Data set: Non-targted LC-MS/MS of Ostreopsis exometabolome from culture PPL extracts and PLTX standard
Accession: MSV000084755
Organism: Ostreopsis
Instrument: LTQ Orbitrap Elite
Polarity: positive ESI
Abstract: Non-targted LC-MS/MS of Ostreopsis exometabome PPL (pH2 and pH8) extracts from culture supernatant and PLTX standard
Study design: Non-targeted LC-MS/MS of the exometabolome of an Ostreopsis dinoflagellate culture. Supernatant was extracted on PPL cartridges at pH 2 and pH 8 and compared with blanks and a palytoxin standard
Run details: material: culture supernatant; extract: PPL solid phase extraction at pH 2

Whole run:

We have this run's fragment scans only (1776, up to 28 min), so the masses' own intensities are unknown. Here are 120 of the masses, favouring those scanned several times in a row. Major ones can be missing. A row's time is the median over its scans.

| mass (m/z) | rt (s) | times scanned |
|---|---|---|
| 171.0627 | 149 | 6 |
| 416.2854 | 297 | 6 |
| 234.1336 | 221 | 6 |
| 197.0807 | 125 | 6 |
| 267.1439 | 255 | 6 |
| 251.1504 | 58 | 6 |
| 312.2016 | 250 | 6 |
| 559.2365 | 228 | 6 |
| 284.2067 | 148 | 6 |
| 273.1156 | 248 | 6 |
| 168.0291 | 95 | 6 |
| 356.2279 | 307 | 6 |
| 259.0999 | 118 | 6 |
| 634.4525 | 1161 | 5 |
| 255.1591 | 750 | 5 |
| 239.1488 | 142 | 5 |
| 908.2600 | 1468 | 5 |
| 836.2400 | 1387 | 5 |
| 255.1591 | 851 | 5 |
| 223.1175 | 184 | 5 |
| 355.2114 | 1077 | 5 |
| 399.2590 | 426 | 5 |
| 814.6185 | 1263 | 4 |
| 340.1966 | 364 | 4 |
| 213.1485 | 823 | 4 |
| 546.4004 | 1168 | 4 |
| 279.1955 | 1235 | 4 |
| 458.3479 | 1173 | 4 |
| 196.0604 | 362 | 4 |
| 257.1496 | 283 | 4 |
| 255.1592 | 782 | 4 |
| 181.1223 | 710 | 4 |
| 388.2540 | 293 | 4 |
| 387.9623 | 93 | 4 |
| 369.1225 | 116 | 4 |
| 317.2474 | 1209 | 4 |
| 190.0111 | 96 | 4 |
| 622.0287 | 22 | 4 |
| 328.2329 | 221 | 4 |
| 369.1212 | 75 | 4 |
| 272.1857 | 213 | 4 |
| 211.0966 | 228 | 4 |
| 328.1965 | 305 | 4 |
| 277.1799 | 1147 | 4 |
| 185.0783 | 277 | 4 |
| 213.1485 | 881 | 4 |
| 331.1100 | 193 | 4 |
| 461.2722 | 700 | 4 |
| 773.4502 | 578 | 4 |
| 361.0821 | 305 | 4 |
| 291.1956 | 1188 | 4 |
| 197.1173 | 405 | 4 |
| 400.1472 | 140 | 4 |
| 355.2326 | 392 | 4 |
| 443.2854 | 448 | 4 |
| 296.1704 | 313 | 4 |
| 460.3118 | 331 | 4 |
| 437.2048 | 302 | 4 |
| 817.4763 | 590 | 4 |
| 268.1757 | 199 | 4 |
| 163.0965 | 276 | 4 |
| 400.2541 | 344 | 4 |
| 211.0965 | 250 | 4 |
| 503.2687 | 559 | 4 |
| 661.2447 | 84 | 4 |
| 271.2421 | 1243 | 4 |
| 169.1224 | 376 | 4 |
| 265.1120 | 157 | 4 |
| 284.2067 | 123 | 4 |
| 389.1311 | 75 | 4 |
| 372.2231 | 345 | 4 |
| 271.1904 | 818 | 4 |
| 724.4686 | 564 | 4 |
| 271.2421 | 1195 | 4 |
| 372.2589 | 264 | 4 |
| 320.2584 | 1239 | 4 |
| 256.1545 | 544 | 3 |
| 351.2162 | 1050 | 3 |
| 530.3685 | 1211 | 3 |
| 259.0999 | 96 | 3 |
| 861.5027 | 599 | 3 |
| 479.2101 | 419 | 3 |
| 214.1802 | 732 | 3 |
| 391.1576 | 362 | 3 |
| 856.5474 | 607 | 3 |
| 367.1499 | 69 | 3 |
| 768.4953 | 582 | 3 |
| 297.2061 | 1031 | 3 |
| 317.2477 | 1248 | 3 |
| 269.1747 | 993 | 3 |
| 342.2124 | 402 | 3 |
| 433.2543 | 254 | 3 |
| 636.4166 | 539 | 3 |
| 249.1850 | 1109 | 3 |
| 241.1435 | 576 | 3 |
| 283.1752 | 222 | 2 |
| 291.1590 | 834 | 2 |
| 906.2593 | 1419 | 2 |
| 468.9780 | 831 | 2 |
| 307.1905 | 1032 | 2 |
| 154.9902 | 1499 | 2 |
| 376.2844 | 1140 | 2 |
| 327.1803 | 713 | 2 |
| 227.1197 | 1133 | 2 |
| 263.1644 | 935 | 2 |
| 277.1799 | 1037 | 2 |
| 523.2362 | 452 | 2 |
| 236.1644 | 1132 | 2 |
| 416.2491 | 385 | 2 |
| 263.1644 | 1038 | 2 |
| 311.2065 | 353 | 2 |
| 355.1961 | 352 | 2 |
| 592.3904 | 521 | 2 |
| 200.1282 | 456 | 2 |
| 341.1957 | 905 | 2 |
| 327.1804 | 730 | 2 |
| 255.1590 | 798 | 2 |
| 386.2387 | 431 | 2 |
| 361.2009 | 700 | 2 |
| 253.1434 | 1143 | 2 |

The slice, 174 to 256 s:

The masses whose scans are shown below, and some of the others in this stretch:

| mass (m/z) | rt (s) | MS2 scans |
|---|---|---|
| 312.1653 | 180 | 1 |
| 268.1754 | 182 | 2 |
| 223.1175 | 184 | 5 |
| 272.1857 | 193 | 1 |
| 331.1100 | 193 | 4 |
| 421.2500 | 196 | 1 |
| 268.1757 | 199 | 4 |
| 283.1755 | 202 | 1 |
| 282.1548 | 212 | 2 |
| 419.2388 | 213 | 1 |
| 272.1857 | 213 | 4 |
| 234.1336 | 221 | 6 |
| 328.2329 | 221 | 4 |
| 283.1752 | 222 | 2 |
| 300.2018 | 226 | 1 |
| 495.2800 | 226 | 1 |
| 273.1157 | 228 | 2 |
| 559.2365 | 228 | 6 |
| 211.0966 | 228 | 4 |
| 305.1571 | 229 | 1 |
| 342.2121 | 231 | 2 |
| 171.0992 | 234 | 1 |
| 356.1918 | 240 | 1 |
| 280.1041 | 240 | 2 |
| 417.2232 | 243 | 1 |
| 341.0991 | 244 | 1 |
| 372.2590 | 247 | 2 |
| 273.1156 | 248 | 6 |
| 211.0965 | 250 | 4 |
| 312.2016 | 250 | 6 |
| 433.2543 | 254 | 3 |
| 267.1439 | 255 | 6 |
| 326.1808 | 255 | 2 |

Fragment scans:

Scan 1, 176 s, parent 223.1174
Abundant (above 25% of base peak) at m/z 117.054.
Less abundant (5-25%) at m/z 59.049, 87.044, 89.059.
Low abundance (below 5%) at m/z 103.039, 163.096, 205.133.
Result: Ion C9H19O6+, likely [M+H]+ of C9H18O6; structure open. Estimated probability 1.00.
Peak formulas, by exact mass:
- m/z 59.049 C3H7O+
- m/z 87.044 C4H7O2+
- m/z 89.059 C4H9O2+
- m/z 117.054 C5H9O3+
Ranked candidates for C9H18O6 [M+H]+:
- methyl 2-[2-[2-(2-hydroxyethoxy)ethoxy]ethoxy]acetate, COC(=O)COCCOCCOCCO: 0.22
- 2-[2-(2-hydroxyethoxy)ethoxy]ethyl 2-methoxyacetate, COCC(=O)OCCOCCOCCO: 0.12
- other: 0.66

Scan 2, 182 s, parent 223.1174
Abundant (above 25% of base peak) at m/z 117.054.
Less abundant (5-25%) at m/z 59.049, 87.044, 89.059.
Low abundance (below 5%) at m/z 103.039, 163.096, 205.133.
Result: The ion is C9H19O6+. Estimated probability 1.00.
Peak formulas, by exact mass:
- m/z 59.049 C3H7O+
- m/z 87.044 C4H7O2+
- m/z 89.059 C4H9O2+
- m/z 117.054 C5H9O3+

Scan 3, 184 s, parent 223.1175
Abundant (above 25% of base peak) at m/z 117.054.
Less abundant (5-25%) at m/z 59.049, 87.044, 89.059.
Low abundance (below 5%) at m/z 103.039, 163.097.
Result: The ion is C9H19O6+. Estimated probability 1.00. Class: Carboxylic acids and derivatives.
Peak formulas, by exact mass:
- m/z 59.049 C3H7O+
- m/z 87.044 C4H7O2+
- m/z 89.059 C4H9O2+
- m/z 117.054 C5H9O3+

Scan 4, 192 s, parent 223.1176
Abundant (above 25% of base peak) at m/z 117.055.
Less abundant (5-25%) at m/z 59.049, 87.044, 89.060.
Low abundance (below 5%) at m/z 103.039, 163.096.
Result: Ion C9H19O6+, likely [M+H]+ of C9H18O6; structure open. Estimated probability 1.00.
Peak formulas, by exact mass:
- m/z 59.049 C3H7O+
- m/z 87.044 C4H7O2+
- m/z 89.060 C4H9O2+
- m/z 117.055 C5H9O3+
Ranked candidates for C9H18O6 [M+H]+:
- methyl 2-[2-[2-(2-hydroxyethoxy)ethoxy]ethoxy]acetate, COC(=O)COCCOCCOCCO: 0.22
- 2-[2-(2-hydroxyethoxy)ethoxy]ethyl 2-methoxyacetate, COCC(=O)OCCOCCOCCO: 0.12
- other: 0.66

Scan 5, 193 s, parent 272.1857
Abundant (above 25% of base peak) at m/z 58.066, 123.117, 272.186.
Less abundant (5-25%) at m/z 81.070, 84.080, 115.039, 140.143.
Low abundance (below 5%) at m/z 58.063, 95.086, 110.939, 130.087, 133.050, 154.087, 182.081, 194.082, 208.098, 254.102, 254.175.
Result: Ion C14H26NO4+, likely [M+H]+ of C14H25NO4; structure open. Estimated probability 0.92.
Peak formulas, by exact mass:
- m/z 58.066 C3H8N+
- m/z 81.070 C6H9+
- m/z 84.080 C5H10N+
- m/z 95.086 C7H11+
- m/z 115.039 C5H7O3+
- m/z 123.117 C9H15+
- m/z 133.050 C5H9O4+
- m/z 140.143 C9H18N+
- m/z 254.175 C14H24NO3+ loss of H2O
- m/z 272.186 C14H26NO4+ precursor
Ranked candidates for C14H25NO4 [M+H]+:
- COC(=O)CCC(=O)OC1CC(C)(C)NC(C)(C)C1: 0.38
- CC1(C)CC(OC(=O)CCCC(=O)O)CC(C)(C)N1: 0.37
- other: 0.25

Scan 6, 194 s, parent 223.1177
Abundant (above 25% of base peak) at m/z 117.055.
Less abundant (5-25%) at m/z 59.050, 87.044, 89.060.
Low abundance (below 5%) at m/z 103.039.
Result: Ion C9H19O6+, likely [M+H]+ of C9H18O6; structure open. Estimated probability 0.99.
Peak formulas, by exact mass:
- m/z 59.050 C3H7O+
- m/z 87.044 C4H7O2+
- m/z 89.060 C4H9O2+
- m/z 117.055 C5H9O3+
Ranked candidates for C9H18O6 [M+H]+:
- methyl 2-[2-[2-(2-hydroxyethoxy)ethoxy]ethoxy]acetate, COC(=O)COCCOCCOCCO: 0.22
- 2-[2-(2-hydroxyethoxy)ethoxy]ethyl 2-methoxyacetate, COCC(=O)OCCOCCOCCO: 0.12
- other: 0.66

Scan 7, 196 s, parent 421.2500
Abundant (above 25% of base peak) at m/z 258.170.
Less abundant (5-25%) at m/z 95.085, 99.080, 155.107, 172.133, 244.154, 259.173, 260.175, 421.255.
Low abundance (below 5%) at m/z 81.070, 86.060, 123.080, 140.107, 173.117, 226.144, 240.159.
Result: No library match. No formula scored well. Low-mass fragments fit 172.133 C9H18NO2+, 155.107 C9H15O2+, 99.080 C6H11O+, 95.085 C7H11+.

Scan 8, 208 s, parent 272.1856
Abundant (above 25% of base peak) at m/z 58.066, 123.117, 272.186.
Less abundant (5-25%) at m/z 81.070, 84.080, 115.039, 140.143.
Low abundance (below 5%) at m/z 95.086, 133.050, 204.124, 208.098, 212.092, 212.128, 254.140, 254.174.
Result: Ion C14H26NO4+, likely [M+H]+ of C14H25NO4; structure open. Estimated probability 0.96.
Peak formulas, by exact mass:
- m/z 58.066 C3H8N+
- m/z 81.070 C6H9+
- m/z 84.080 C5H10N+
- m/z 115.039 C5H7O3+
- m/z 123.117 C9H15+
- m/z 133.050 C5H9O4+
- m/z 140.143 C9H18N+
- m/z 204.124 C9H18NO4+ loss of C5H8
- m/z 254.174 C14H24NO3+ loss of H2O
- m/z 272.186 C14H26NO4+ precursor
Ranked candidates for C14H25NO4 [M+H]+:
- COC(=O)CCC(=O)OC1CC(C)(C)NC(C)(C)C1: 0.25
- CC1(C)CC(OC(=O)CCCC(=O)O)CC(C)(C)N1: 0.23
- CC(CC(=O)OC1CC(C)(C)NC(C)(C)C1)C(=O)O: 0.04
- other: 0.48

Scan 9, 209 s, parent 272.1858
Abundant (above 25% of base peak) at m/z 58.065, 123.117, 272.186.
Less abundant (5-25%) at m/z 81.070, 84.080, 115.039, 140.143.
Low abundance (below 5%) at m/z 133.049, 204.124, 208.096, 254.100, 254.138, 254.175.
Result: Ion C14H26NO4+, likely [M+H]+ of C14H25NO4; structure open. Estimated probability 0.96.
Peak formulas, by exact mass:
- m/z 58.065 C3H8N+
- m/z 81.070 C6H9+
- m/z 84.080 C5H10N+
- m/z 115.039 C5H7O3+
- m/z 123.117 C9H15+
- m/z 133.049 C5H9O4+
- m/z 140.143 C9H18N+
- m/z 204.124 C9H18NO4+ loss of C5H8
- m/z 272.186 C14H26NO4+ precursor
Ranked candidates for C14H25NO4 [M+H]+:
- COC(=O)CCC(=O)OC1CC(C)(C)NC(C)(C)C1: 0.25
- CC1(C)CC(OC(=O)CCCC(=O)O)CC(C)(C)N1: 0.23
- CC(CC(=O)OC1CC(C)(C)NC(C)(C)C1)C(=O)O: 0.04
- other: 0.48

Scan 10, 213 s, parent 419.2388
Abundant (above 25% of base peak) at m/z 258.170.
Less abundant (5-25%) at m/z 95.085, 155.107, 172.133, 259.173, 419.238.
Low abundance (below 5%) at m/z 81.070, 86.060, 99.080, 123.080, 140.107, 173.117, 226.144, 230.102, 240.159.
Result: Ion formula probably C19H35N2O8+. Estimated probability 0.65.
Peak formulas, by exact mass:
- m/z 95.085 C7H11+
- m/z 99.080 C6H11O+
- m/z 123.080 C8H11O+
- m/z 155.107 C9H15O2+
- m/z 172.133 C9H18NO2+
- m/z 258.170 C13H24NO4+
- m/z 419.238 C19H35N2O8+ precursor

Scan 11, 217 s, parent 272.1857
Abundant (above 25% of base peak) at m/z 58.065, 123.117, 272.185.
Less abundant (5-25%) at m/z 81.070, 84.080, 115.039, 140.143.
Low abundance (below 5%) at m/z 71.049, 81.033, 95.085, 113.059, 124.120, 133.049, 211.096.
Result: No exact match. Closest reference: 2,2,6,6-Tetramethyl-4-piperidinyl methacrylate, C=C(C)C(=O)OC1CC(C)(C)NC(C)(C)C1 ([M+H]+ 226.1802), shifted by +46.0055 (+CH2O2). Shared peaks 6, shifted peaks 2. Likely C14H25NO4, observed as [M+H]+. The scaffold is a hypothesis.
Peak formulas, by exact mass:
- m/z 58.065 C3H8N+
- m/z 81.070 C6H9+
- m/z 84.080 C5H10N+
- m/z 95.085 C7H11+
- m/z 113.059 C6H9O2+
- m/z 115.039 C5H7O3+
- m/z 123.117 C9H15+
- m/z 140.143 C9H18N+
- m/z 272.185 C14H26NO4+ precursor

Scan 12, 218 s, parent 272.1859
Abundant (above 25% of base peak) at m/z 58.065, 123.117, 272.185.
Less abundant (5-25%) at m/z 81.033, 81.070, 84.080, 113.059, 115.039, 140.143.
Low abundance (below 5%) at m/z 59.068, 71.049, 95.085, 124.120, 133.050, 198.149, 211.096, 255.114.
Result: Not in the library, but it fragments like 2,2,6,6-Tetramethyl-4-piperidinyl methacrylate (C=C(C)C(=O)OC1CC(C)(C)NC(C)(C)C1) offset by +46.0055 = +CH2O2. (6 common, 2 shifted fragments) Formula C14H25NO4, [M+H]+. The formula is firmer than the structure.
Peak formulas, by exact mass:
- m/z 58.065 C3H8N+
- m/z 81.070 C6H9+
- m/z 84.080 C5H10N+
- m/z 95.085 C7H11+
- m/z 113.059 C6H9O2+
- m/z 115.039 C5H7O3+
- m/z 123.117 C9H15+
- m/z 140.143 C9H18N+
- m/z 272.185 C14H26NO4+ precursor

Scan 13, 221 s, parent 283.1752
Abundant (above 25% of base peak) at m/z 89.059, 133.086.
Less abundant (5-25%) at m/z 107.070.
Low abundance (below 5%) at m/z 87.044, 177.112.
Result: C12H26O7, seen as [M+H]+. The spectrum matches Hexaethylene glycol, OCCOCCOCCOCCOCCOCCO (MSI level 2).
Peak formulas, by exact mass:
- m/z 87.044 C4H7O2+
- m/z 89.059 C4H9O2+
- m/z 133.086 C6H13O3+
- m/z 177.112 C8H17O4+

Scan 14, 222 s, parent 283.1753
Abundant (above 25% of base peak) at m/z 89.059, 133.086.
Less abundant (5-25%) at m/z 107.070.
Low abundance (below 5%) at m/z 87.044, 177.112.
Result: C12H26O7, seen as [M+H]+. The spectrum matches Hexaethylene glycol, OCCOCCOCCOCCOCCOCCO (MSI level 2).
Peak formulas, by exact mass:
- m/z 87.044 C4H7O2+
- m/z 89.059 C4H9O2+
- m/z 133.086 C6H13O3+
- m/z 177.112 C8H17O4+

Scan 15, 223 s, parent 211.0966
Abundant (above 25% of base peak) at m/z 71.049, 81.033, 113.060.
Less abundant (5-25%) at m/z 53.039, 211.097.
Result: The ion is C11H15O4+. Estimated probability 1.00.
Peak formulas, by exact mass:
- m/z 53.039 C4H5+
- m/z 71.049 C4H7O+
- m/z 81.033 C5H5O+
- m/z 113.060 C6H9O2+ loss of C5H6O2
- m/z 211.097 C11H15O4+ precursor

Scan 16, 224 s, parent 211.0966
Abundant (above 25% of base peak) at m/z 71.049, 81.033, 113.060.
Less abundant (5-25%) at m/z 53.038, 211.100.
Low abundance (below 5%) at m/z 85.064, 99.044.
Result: The ion is C11H15O4+. Estimated probability 1.00.
Peak formulas, by exact mass:
- m/z 53.038 C4H5+
- m/z 71.049 C4H7O+
- m/z 81.033 C5H5O+
- m/z 113.060 C6H9O2+ loss of C5H6O2

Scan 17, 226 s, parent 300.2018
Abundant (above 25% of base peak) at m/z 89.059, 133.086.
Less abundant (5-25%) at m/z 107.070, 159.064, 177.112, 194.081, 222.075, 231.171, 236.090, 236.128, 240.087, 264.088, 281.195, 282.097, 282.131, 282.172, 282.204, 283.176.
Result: Elutes with scan 13, and together they fit one molecule, C12H26O7, as [M+H]+ there and [M+NH4]+ here. Without that clue: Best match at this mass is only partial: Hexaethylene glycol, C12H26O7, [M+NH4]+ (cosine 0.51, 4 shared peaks). No formula scored well. Low-mass fragments fit 107.070 C4H11O3+, 89.059 C4H9O2+.

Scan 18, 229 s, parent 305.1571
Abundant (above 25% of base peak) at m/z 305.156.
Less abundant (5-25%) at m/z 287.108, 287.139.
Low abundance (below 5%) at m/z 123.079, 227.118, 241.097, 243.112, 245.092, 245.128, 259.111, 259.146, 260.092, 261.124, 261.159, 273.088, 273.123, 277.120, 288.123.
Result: The ion is C12H26NaO7+. Another ion of the same compound would help confirm this.

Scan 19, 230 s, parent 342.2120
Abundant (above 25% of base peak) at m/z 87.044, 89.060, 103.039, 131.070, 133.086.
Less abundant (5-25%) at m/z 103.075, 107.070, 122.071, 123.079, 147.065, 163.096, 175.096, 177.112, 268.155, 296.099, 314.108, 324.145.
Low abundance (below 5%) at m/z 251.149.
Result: Ion C14H32NO8+, likely [M+NH4]+ of C14H28O8; structure open. Estimated probability 0.95.
Peak formulas, by exact mass:
- m/z 87.044 C4H7O2+
- m/z 89.060 C4H9O2+
- m/z 103.039 C4H7O3+
- m/z 103.075 C5H11O2+
- m/z 107.070 C4H11O3+
- m/z 123.079 C8H11O+
- m/z 131.070 C6H11O3+
- m/z 133.086 C6H13O3+
- m/z 147.065 C6H11O4+
- m/z 163.096 C7H15O4+
- m/z 175.096 C8H15O4+
- m/z 177.112 C8H17O4+
- m/z 251.149 C11H23O6+ loss of C3H9NO2
Ranked candidates for C14H28O8 [M+NH4]+:
- CCOC(=O)COCCOCCOCCOCCOCCO: 0.50
- other: 0.50

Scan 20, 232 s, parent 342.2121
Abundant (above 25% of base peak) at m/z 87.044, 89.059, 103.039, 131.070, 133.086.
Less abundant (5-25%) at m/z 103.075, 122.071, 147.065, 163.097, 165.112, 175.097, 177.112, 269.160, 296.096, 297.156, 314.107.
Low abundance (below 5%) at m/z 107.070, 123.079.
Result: Ion C14H32NO8+, likely [M+NH4]+ of C14H28O8; structure open. Estimated probability 0.96.
Peak formulas, by exact mass:
- m/z 87.044 C4H7O2+
- m/z 89.059 C4H9O2+
- m/z 103.039 C4H7O3+
- m/z 103.075 C5H11O2+
- m/z 107.070 C4H11O3+
- m/z 131.070 C6H11O3+
- m/z 133.086 C6H13O3+
- m/z 147.065 C6H11O4+
- m/z 163.097 C7H15O4+
- m/z 165.112 C7H17O4+
- m/z 175.097 C8H15O4+
- m/z 177.112 C8H17O4+
- m/z 269.160 C11H25O7+ loss of C3H7NO
Ranked candidates for C14H28O8 [M+NH4]+:
- CCOC(=O)COCCOCCOCCOCCOCCO: 0.50
- other: 0.50

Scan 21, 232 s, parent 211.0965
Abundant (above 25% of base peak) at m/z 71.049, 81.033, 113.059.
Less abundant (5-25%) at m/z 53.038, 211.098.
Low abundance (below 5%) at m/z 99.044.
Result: The ion is C11H15O4+. Estimated probability 1.00.
Peak formulas, by exact mass:
- m/z 53.038 C4H5+
- m/z 71.049 C4H7O+
- m/z 81.033 C5H5O+
- m/z 113.059 C6H9O2+ loss of C5H6O2
- m/z 211.098 C11H15O4+ precursor

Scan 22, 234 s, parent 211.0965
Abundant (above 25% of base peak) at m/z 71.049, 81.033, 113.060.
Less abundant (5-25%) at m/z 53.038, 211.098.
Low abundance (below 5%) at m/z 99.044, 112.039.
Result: The ion is C11H15O4+. Estimated probability 1.00.
Peak formulas, by exact mass:
- m/z 53.038 C4H5+
- m/z 71.049 C4H7O+
- m/z 81.033 C5H5O+
- m/z 113.060 C6H9O2+ loss of C5H6O2
- m/z 211.098 C11H15O4+ precursor

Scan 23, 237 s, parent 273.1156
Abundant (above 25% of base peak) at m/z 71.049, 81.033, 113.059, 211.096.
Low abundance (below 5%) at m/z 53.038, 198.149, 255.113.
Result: Ion C13H21O4S+; neutral C13H20O4S, RDBE 4; structure open.
Peak formulas, by exact mass:
- m/z 53.038 C4H5+
- m/z 71.049 C4H7O+
- m/z 81.033 C5H5O+
- m/z 113.059 C6H9O2+
- m/z 211.096 C11H15O4+ loss of C2H6S

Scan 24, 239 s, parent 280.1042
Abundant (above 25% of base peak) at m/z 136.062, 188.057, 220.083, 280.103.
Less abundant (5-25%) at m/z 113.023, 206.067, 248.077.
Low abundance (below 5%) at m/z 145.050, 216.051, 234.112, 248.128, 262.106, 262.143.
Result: Ion C11H14N5O4+, likely [M+H]+ of C11H13N5O4; structure open. Estimated probability 0.97. Class: Carboxylic acids and derivatives.
Peak formulas, by exact mass:
- m/z 113.023 C5H5O3+
- m/z 136.062 C5H6N5+
- m/z 188.057 C8H6N5O+ loss of C3H8O3
- m/z 206.067 C8H8N5O2+ loss of C3H6O2
- m/z 220.083 C9H10N5O2+ loss of C2H4O2
- m/z 248.077 C10H10N5O3+ loss of CH4O
- m/z 280.103 C11H14N5O4+ precursor
Ranked candidates for C11H13N5O4 [M+H]+:
- COC(=O)CC(Nc1ncnc2nc[nH]c12)C(=O)OC (in silico): 0.17
- other: 0.83

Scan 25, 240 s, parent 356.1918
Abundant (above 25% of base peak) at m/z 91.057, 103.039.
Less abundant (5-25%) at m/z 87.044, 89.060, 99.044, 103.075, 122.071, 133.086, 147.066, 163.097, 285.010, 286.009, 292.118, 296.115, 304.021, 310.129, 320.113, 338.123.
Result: Ion formula probably C14H30NO9+. The call may need more than this one scan. Estimated probability 0.61.
Peak formulas, by exact mass:
- m/z 87.044 C4H7O2+
- m/z 89.060 C4H9O2+
- m/z 99.044 C5H7O2+
- m/z 103.039 C4H7O3+
- m/z 103.075 C5H11O2+
- m/z 133.086 C6H13O3+
- m/z 147.066 C6H11O4+
- m/z 163.097 C7H15O4+

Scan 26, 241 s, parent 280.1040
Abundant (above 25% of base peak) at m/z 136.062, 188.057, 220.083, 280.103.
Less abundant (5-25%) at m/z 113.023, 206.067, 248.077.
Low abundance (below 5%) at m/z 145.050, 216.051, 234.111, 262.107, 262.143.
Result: Ion C11H14N5O4+, likely [M+H]+ of C11H13N5O4; structure open. Estimated probability 0.97.
Peak formulas, by exact mass:
- m/z 113.023 C5H5O3+
- m/z 136.062 C5H6N5+
- m/z 188.057 C8H6N5O+ loss of C3H8O3
- m/z 206.067 C8H8N5O2+ loss of C3H6O2
- m/z 220.083 C9H10N5O2+ loss of C2H4O2
- m/z 248.077 C10H10N5O3+ loss of CH4O
- m/z 280.103 C11H14N5O4+ precursor
Ranked candidates for C11H13N5O4 [M+H]+:
- COC(=O)CC(Nc1ncnc2nc[nH]c12)C(=O)OC (in silico): 0.17
- other: 0.83

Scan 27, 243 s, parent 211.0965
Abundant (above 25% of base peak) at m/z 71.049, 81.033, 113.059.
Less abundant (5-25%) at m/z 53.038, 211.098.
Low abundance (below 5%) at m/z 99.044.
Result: The ion is C11H15O4+. Estimated probability 1.00.
Peak formulas, by exact mass:
- m/z 53.038 C4H5+
- m/z 71.049 C4H7O+
- m/z 81.033 C5H5O+
- m/z 113.059 C6H9O2+ loss of C5H6O2
- m/z 211.098 C11H15O4+ precursor

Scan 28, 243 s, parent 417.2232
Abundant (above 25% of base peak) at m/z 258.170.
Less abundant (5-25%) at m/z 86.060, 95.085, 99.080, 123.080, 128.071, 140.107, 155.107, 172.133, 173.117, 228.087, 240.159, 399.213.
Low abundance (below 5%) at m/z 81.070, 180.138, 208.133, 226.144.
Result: Ion formula probably C19H33N2O8+. Estimated probability 0.51.
Peak formulas, by exact mass:
- m/z 81.070 C6H9+
- m/z 86.060 C4H8NO+
- m/z 95.085 C7H11+
- m/z 99.080 C6H11O+
- m/z 123.080 C8H11O+
- m/z 128.071 C6H10NO2+
- m/z 140.107 C8H14NO+
- m/z 155.107 C9H15O2+
- m/z 172.133 C9H18NO2+
- m/z 173.117 C9H17O3+
- m/z 226.144 C12H20NO3+
- m/z 228.087 C10H14NO5+
- m/z 240.159 C13H22NO3+
- m/z 258.170 C13H24NO4+
- m/z 399.213 C19H31N2O7+ loss of H2O

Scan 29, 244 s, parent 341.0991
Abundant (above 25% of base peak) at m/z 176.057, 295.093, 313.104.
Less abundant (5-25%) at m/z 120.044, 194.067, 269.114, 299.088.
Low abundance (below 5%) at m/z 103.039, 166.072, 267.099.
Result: Tentatively Nc1nc2ncc(CN(C=O)c3ccc(C(=O)O)cc3)nc2c(=O)[nH]1 (C15H12N6O4, [M+H]+). Estimated probability 0.56.
Peak formulas, by exact mass:
- m/z 120.044 C7H6NO+
- m/z 176.057 C7H6N5O+
- m/z 194.067 C7H8N5O2+
- m/z 269.114 C13H13N6O+ loss of C2O3
- m/z 295.093 C14H11N6O2+ loss of CH2O2
- m/z 299.088 C13H11N6O3+ loss of C2H2O
- m/z 313.104 C14H13N6O3+ loss of CO
Ranked candidates for C15H12N6O4 [M+H]+:
- Nc1nc2ncc(CN(C=O)c3ccc(C(=O)O)cc3)nc2c(=O)[nH]1: 0.56
- Nc1nc2ncc(CNc3ccc(C(=O)C(=O)O)cc3)nc2c(=O)[nH]1: 0.05
- other: 0.39

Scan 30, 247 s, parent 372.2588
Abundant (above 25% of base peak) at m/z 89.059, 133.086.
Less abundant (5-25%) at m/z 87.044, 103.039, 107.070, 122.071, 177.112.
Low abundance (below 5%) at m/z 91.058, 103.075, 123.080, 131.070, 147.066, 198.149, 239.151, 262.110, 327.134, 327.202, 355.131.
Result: Ion C16H38NO8+, likely [M+NH4]+ of C16H34O8; structure open. Estimated probability 0.90.
Peak formulas, by exact mass:
- m/z 87.044 C4H7O2+
- m/z 89.059 C4H9O2+
- m/z 103.039 C4H7O3+
- m/z 107.070 C4H11O3+
- m/z 123.080 C8H11O+
- m/z 133.086 C6H13O3+
- m/z 177.112 C8H17O4+
- m/z 198.149 C11H20NO2+
- m/z 327.202 C14H31O8+ loss of C2H7N
Ranked candidates for C16H34O8 [M+NH4]+:
- CCOCCOCCOCCOCCOCCOCCOCCO: 0.12
- other: 0.88

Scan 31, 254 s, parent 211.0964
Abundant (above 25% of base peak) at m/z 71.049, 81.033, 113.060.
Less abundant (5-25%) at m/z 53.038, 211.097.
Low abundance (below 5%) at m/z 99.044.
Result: The ion is C11H15O4+. Estimated probability 1.00.
Peak formulas, by exact mass:
- m/z 53.038 C4H5+
- m/z 71.049 C4H7O+
- m/z 81.033 C5H5O+
- m/z 113.060 C6H9O2+ loss of C5H6O2
- m/z 211.097 C11H15O4+ precursor

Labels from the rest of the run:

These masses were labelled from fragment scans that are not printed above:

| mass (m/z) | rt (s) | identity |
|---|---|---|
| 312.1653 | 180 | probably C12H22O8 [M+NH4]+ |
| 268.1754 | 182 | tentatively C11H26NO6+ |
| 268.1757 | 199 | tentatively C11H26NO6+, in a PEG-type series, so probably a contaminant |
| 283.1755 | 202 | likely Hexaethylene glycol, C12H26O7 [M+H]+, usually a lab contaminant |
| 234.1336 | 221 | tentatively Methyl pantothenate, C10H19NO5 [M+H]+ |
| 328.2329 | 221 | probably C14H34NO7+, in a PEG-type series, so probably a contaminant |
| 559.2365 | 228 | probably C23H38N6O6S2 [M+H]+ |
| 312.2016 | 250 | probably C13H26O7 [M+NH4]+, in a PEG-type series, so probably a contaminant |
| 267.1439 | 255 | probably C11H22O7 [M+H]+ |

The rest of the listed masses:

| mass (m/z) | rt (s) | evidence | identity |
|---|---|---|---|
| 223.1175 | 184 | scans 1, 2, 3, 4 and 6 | probably C9H18O6 [M+H]+ |
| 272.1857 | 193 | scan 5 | probably C14H25NO4 [M+H]+ |
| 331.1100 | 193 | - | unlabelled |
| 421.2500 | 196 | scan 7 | unlabelled |
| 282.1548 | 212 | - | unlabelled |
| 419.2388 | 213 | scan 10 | tentatively C19H35N2O8+ |
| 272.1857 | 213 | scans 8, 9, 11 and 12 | probably C14H25NO4 [M+H]+ |
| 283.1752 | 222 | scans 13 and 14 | putatively Hexaethylene glycol, C12H26O7 [M+H]+, usually a lab contaminant |
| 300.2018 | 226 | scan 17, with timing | probably [M+NH4]+ of the molecule that gives 283.1752 (putatively Hexaethylene glycol), usually a lab contaminant |
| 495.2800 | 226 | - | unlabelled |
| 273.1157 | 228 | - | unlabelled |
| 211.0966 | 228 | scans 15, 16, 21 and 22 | C11H15O4+ |
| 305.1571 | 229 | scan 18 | probably C12H26NaO7+ |
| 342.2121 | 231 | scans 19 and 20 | probably C14H28O8 [M+NH4]+ |
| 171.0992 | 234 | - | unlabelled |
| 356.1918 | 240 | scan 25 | tentatively C14H30NO9+ |
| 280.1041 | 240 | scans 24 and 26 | probably C11H13N5O4 [M+H]+ |
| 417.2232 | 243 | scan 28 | tentatively C19H33N2O8+ |
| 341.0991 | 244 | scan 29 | tentatively Nc1nc2ncc(CN(C=O)c3ccc(C(=O)O)cc3)nc2c(=O)[nH]1, C15H12N6O4 [M+H]+ |
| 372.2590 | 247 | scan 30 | probably C16H34O8 [M+NH4]+, in a PEG-type series, so probably a contaminant |
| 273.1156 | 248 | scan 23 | C13H21O4S+ |
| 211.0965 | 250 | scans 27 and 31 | C11H15O4+ |
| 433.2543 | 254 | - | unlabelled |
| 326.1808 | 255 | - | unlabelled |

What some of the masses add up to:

- At 222 s, 2 masses probably come from one molecule, putatively Hexaethylene glycol (C12H26O7), usually a lab contaminant: 283.1752 [M+H]+ and 300.2018 [M+NH4]+.